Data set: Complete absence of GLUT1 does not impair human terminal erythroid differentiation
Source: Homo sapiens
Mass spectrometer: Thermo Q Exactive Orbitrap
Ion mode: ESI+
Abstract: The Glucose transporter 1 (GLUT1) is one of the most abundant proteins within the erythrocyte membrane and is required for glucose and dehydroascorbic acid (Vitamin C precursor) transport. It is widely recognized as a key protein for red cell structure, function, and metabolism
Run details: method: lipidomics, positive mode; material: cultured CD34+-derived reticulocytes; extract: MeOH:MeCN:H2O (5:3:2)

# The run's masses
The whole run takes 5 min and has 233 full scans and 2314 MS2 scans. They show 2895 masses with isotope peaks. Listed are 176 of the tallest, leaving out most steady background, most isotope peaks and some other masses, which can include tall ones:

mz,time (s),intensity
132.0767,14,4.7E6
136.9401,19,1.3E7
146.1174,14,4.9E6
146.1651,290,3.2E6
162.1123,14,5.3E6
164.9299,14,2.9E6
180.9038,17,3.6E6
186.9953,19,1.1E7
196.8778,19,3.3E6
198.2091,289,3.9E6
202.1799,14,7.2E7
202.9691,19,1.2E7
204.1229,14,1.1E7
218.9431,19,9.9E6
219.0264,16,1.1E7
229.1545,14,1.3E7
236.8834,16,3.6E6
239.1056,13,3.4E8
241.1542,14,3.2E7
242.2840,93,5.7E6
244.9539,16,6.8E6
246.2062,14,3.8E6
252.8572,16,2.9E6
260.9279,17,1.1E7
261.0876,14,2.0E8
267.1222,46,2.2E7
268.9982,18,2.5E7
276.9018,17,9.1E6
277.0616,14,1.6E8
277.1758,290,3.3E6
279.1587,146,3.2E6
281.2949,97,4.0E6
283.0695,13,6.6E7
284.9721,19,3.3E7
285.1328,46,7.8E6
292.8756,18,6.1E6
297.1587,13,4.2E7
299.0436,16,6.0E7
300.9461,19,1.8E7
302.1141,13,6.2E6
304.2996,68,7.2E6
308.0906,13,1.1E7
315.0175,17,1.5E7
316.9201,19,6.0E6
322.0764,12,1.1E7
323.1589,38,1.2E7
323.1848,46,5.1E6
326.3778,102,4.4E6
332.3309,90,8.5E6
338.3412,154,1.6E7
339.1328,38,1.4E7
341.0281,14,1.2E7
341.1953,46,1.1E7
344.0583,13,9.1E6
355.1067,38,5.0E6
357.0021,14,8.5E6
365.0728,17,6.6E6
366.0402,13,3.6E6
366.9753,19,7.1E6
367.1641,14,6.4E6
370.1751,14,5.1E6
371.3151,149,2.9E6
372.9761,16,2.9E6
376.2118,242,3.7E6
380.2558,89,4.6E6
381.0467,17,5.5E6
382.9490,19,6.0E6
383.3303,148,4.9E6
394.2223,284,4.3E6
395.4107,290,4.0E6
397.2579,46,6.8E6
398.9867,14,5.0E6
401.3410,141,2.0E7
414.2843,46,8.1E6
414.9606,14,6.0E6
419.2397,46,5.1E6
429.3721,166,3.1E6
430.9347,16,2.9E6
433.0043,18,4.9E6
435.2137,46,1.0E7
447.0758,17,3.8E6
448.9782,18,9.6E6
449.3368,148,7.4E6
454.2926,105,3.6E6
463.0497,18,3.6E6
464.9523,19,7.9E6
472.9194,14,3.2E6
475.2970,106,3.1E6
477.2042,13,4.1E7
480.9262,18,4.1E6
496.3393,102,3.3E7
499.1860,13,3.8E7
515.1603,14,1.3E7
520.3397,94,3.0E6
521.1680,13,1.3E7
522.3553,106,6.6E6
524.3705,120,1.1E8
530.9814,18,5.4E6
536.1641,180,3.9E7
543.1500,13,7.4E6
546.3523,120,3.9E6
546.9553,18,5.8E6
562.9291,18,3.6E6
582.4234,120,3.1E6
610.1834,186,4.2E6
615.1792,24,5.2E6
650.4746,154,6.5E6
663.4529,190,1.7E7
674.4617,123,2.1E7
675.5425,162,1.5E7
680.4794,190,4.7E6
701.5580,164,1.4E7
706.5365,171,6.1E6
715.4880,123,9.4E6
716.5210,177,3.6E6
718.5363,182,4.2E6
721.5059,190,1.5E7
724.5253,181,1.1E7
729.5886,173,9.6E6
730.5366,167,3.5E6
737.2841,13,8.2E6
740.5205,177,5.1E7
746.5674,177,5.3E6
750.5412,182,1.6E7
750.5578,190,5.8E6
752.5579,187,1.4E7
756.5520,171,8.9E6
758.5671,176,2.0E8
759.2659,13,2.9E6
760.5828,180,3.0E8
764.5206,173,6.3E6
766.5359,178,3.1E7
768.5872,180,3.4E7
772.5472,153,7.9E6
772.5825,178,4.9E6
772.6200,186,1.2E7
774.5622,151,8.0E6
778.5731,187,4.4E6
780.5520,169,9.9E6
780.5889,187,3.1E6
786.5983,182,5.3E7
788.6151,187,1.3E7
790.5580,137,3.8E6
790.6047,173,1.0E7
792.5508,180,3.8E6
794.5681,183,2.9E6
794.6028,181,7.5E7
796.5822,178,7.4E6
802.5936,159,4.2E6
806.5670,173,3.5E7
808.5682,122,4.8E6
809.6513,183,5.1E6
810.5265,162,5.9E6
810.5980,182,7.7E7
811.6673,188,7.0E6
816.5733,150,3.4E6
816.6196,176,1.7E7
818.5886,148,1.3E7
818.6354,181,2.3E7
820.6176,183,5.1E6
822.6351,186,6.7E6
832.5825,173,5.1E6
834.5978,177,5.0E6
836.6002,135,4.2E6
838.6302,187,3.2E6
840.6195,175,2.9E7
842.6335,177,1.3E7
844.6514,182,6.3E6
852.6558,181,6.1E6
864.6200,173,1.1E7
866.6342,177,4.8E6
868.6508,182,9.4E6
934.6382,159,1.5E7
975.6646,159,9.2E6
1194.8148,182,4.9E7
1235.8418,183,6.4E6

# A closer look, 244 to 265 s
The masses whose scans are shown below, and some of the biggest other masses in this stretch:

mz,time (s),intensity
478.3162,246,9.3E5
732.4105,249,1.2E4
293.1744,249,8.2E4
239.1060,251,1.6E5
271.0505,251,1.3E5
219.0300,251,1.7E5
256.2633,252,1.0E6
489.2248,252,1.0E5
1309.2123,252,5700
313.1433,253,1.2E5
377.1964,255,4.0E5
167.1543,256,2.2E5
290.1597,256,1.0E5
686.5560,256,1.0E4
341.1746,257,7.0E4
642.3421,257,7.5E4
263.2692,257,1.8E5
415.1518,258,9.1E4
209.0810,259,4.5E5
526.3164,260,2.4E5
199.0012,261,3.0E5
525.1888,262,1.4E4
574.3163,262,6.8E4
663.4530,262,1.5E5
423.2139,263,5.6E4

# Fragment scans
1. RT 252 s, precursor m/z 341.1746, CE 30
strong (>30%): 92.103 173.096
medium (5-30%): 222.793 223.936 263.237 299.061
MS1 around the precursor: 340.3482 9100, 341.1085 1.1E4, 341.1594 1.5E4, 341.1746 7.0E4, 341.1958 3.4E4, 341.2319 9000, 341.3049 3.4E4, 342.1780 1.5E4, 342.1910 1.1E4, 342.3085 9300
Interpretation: Ion formula probably C21H25O4+. Some main peaks are unassigned, so the spectrum may be mixed. The spectrum may be mixed.

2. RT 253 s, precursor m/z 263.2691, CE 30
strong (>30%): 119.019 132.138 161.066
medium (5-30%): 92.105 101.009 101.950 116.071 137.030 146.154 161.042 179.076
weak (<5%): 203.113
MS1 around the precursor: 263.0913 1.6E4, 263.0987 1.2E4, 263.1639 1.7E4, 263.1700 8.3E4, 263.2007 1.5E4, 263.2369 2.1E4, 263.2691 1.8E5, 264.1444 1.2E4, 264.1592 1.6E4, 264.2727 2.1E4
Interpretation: Fragments: 146.154 C8H20NO+, 132.138 C7H18NO+. Ion formula probably C14H35N2O2+. Some main peaks are unassigned, so the spectrum may be mixed. The spectrum may be mixed.

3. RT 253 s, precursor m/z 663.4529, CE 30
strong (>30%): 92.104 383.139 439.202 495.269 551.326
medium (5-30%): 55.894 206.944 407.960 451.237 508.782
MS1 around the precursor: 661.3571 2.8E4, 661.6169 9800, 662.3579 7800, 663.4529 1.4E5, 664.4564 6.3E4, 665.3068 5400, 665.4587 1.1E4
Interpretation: The ion is C42H64O4P+. A better scan would help confirm this.

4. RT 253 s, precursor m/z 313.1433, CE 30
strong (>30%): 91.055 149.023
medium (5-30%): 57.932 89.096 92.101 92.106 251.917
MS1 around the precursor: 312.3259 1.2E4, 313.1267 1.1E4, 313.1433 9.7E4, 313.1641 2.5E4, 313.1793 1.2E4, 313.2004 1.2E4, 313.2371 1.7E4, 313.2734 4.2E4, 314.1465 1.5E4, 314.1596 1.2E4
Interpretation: Tentatively Benzyl butyl phthalate, CCCCOC(=O)c1ccccc1C(=O)OCc1ccccc1 or a related isomer (C19H20O4, [M+H]+). Likely class: Benzene and substituted derivatives. The spectrum may be mixed.

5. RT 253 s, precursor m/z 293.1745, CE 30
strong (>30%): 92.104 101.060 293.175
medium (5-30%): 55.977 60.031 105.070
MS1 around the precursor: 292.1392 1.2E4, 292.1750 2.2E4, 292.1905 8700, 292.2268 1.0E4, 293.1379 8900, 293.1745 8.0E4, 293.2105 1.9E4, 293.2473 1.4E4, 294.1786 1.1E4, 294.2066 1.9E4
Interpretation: Ion formula probably C17H25O4+. A better scan would help confirm this.

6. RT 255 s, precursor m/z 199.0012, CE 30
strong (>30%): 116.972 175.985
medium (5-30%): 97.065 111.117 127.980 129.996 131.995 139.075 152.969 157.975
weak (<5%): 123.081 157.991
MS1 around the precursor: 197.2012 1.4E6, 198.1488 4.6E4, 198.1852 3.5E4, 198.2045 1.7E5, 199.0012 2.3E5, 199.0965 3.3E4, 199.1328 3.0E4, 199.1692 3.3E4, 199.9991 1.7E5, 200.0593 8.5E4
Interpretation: Likely inorganic or metal-containing ion.

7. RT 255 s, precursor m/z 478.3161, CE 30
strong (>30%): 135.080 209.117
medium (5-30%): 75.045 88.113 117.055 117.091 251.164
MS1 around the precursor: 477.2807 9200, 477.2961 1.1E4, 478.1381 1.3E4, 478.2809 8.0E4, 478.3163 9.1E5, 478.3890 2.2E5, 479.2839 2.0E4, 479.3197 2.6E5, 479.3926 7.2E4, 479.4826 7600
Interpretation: Fragment formulas: 251.164 C15H23O3+, 209.117 C12H17O3+, 135.080 C9H11O+, 117.091 C6H13O2+, 117.055 C5H9O3+, 75.045 C3H7O2+. Ion formula probably C27H44NO6+. Likely class: Benzene and substituted derivatives.

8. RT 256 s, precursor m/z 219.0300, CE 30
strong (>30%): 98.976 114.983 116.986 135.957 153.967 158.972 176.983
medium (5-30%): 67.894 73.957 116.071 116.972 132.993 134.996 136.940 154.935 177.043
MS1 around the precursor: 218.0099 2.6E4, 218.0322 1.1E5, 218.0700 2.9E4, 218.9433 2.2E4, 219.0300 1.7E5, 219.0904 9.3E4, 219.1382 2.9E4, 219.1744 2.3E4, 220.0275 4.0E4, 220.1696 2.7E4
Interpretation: Likely inorganic or metal-containing ion. The spectrum may be mixed.

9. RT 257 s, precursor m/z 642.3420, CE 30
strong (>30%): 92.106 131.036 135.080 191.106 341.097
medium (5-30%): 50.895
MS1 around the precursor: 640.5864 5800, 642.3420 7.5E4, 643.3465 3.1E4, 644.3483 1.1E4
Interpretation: Ion formula probably C39H48NO7+.

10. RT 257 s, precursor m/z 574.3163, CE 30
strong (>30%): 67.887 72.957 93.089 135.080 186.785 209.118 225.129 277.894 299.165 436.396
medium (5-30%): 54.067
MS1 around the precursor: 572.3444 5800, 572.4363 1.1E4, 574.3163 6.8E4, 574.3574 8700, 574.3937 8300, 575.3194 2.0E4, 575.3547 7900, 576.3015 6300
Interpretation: Tentatively CC(C)(c1ccc(OCC(O)COCc2ccccc2)cc1)c1ccc(OCC(O)COCc2ccccc2)cc1 (C35H40O6, [M+NH4]+). A better scan would help confirm this.
Chance of each structure for C35H40O6 [M+NH4]+: 0.66 CC(C)(c1ccc(OCC(O)COCc2ccccc2)cc1)c1ccc(OCC(O)COCc2ccccc2)cc1 | 0.34 something else

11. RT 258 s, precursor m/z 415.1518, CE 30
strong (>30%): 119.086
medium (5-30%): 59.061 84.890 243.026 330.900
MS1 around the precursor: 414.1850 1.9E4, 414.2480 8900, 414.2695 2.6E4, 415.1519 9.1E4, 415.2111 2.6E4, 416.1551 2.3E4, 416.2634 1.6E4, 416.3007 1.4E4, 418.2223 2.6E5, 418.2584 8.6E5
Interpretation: Likely Bisphenol A bis(2,3-dihydroxypropyl) ether, CC(C)(c1ccc(OCC(O)CO)cc1)c1ccc(OCC(O)CO)cc1 (C21H28O6, [M+K]+). Likely class: Benzene and substituted derivatives. Another ion of the same compound would help confirm this.

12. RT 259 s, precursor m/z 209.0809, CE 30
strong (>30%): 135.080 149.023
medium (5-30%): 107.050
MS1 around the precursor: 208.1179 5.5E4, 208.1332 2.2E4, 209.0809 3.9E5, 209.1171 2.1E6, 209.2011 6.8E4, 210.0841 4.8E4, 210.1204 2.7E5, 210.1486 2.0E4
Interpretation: Likely formula C11H12O4 ([M+H]+, ion C11H13O4+). The spectrum may be mixed.

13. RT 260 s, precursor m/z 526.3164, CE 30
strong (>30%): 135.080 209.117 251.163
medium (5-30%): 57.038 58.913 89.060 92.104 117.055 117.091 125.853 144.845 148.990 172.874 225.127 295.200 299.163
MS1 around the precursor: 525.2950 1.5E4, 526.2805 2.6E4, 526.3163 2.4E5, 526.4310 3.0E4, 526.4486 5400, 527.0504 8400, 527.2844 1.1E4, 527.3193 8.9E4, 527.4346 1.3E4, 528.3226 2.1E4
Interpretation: Ion formula probably C31H44NO6+. The call may need more than this one scan.

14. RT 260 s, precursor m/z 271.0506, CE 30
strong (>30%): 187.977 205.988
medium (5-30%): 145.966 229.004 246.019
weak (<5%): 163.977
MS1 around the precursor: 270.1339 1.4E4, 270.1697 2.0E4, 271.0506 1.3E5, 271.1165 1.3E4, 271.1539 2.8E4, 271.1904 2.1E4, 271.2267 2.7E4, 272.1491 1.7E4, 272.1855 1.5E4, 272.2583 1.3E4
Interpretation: Likely inorganic or metal-containing ion.

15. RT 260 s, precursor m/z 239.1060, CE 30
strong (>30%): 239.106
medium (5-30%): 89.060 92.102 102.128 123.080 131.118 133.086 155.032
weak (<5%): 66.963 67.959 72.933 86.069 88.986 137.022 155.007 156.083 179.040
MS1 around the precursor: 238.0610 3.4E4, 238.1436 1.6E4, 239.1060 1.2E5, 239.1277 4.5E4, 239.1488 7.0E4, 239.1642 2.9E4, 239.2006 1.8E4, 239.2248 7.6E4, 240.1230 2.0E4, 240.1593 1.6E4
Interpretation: Ion formula probably C8H19N2O4S+. The call may need more than this one scan. The spectrum may be mixed.
Chance of each structure for C8H18N2O4S [M+H]+: 0.35 4-(2-Hydroxyethyl)-1-piperazineethanesulfonic acid, O=S(=O)(O)CCN1CCN(CCO)CC1 | 0.65 something else

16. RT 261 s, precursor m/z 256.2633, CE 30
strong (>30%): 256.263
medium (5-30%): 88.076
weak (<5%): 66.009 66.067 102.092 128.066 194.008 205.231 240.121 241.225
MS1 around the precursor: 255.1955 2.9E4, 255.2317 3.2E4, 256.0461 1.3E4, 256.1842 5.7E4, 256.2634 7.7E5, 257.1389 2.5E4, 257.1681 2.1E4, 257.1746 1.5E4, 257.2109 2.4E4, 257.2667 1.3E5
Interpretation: Likely formula C16H33NO ([M+H]+, ion C16H34NO+).

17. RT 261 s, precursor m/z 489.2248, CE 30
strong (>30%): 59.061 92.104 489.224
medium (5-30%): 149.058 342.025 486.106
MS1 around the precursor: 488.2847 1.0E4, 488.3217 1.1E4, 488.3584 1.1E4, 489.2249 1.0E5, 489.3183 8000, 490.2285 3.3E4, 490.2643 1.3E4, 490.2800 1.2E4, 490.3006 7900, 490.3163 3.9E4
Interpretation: The ion is C28H34NaO6+. Another ion of the same compound would help confirm this. Some main peaks are unassigned, so the spectrum may be mixed.

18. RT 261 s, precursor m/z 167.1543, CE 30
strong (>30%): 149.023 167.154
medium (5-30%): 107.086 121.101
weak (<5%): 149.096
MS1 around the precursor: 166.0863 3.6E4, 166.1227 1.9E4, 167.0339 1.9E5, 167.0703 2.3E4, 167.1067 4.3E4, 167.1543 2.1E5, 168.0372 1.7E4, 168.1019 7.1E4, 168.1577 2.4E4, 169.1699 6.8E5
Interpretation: Ion formula probably C10H19N2+. The call may need more than this one scan. The spectrum may be mixed.

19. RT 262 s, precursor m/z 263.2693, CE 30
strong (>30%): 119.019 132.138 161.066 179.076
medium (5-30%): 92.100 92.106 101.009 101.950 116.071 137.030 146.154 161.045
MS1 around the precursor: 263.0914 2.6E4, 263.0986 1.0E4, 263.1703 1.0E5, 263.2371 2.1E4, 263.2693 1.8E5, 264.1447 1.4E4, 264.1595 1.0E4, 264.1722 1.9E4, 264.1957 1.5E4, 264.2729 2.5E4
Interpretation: Fragments: 146.154 C8H20NO+, 132.138 C7H18NO+. Ion formula probably C14H35N2O2+. Some main peaks are unassigned, so the spectrum may be mixed. The spectrum may be mixed.

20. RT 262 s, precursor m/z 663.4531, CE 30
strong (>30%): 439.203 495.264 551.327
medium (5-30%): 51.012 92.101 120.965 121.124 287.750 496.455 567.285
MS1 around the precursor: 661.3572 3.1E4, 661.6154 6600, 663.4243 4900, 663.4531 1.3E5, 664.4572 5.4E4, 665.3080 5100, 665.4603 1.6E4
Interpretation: The ion is C42H64O4P+. A better scan would help confirm this.

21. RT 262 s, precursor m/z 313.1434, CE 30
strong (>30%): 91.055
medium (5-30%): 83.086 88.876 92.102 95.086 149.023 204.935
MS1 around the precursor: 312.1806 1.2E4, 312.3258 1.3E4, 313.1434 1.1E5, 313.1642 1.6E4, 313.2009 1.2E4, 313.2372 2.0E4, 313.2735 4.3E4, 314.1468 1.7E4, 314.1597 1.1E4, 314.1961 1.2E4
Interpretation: Fragment formulas: 149.023 C8H5O3+, 91.055 C7H7+. [M+H]+ of C19H20O4; probably Benzyl butyl phthalate, CCCCOC(=O)c1ccccc1C(=O)OCc1ccccc1 or a near isomer. Likely class: Benzene and substituted derivatives.

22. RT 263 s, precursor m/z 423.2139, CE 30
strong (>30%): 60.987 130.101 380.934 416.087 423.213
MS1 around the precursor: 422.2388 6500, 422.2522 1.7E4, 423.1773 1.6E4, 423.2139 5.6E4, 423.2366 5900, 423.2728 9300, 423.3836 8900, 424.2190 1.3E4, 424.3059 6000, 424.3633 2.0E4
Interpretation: The ion is C24H32NaO5+. Another ion of the same compound would help confirm this. Some main peaks are unassigned, so the spectrum may be mixed.

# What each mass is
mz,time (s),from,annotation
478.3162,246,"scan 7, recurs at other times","tentatively C27H44NO6+ (perhaps background, or a peak's tail)"
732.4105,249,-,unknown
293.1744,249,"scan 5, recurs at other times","tentatively C17H25O4+ (perhaps background, or a peak's tail)"
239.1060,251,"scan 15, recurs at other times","tentatively C8H19N2O4S+ (the spectrum may be mixed) (perhaps background, or a peak's tail)"
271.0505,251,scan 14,probably an inorganic or metal-containing ion
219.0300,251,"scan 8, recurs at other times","probably an inorganic or metal-containing ion (perhaps background, or a peak's tail)"
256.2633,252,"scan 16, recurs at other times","probably C16H33NO [M+H]+ (perhaps background, or a peak's tail)"
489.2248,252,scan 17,probably C28H34NaO6+ (the spectrum may be mixed)
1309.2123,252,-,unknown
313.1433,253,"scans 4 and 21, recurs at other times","likely Benzyl butyl phthalate or an isomer, C19H20O4 [M+H]+, usually a lab contaminant (perhaps background, or a peak's tail)"
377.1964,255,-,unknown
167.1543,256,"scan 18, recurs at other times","tentatively C10H19N2+ (the spectrum may be mixed) (perhaps background, or a peak's tail)"
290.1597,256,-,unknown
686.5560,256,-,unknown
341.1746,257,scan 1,tentatively C21H25O4+ (the spectrum may be mixed)
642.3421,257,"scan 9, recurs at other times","tentatively C39H48NO7+ (perhaps background, or a peak's tail)"
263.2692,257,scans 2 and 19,tentatively C14H35N2O2+ (the spectrum may be mixed)
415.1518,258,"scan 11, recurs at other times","likely Bisphenol A bis(2,3-dihydroxypropyl) ether, C21H28O6 [M+K]+, usually a lab contaminant (perhaps background, or a peak's tail)"
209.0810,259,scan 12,probably C11H12O4 [M+H]+ (the spectrum may be mixed)
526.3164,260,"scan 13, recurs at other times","tentatively C31H44NO6+ (perhaps background, or a peak's tail)"
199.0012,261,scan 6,probably an inorganic or metal-containing ion
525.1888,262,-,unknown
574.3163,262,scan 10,"tentatively CC(C)(c1ccc(OCC(O)COCc2ccccc2)cc1)c1ccc(OCC(O)COCc2ccccc2)cc1, C35H40O6 [M+NH4]+"
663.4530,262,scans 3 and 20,probably C42H64O4P+
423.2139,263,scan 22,probably C24H32NaO5+ (the spectrum may be mixed)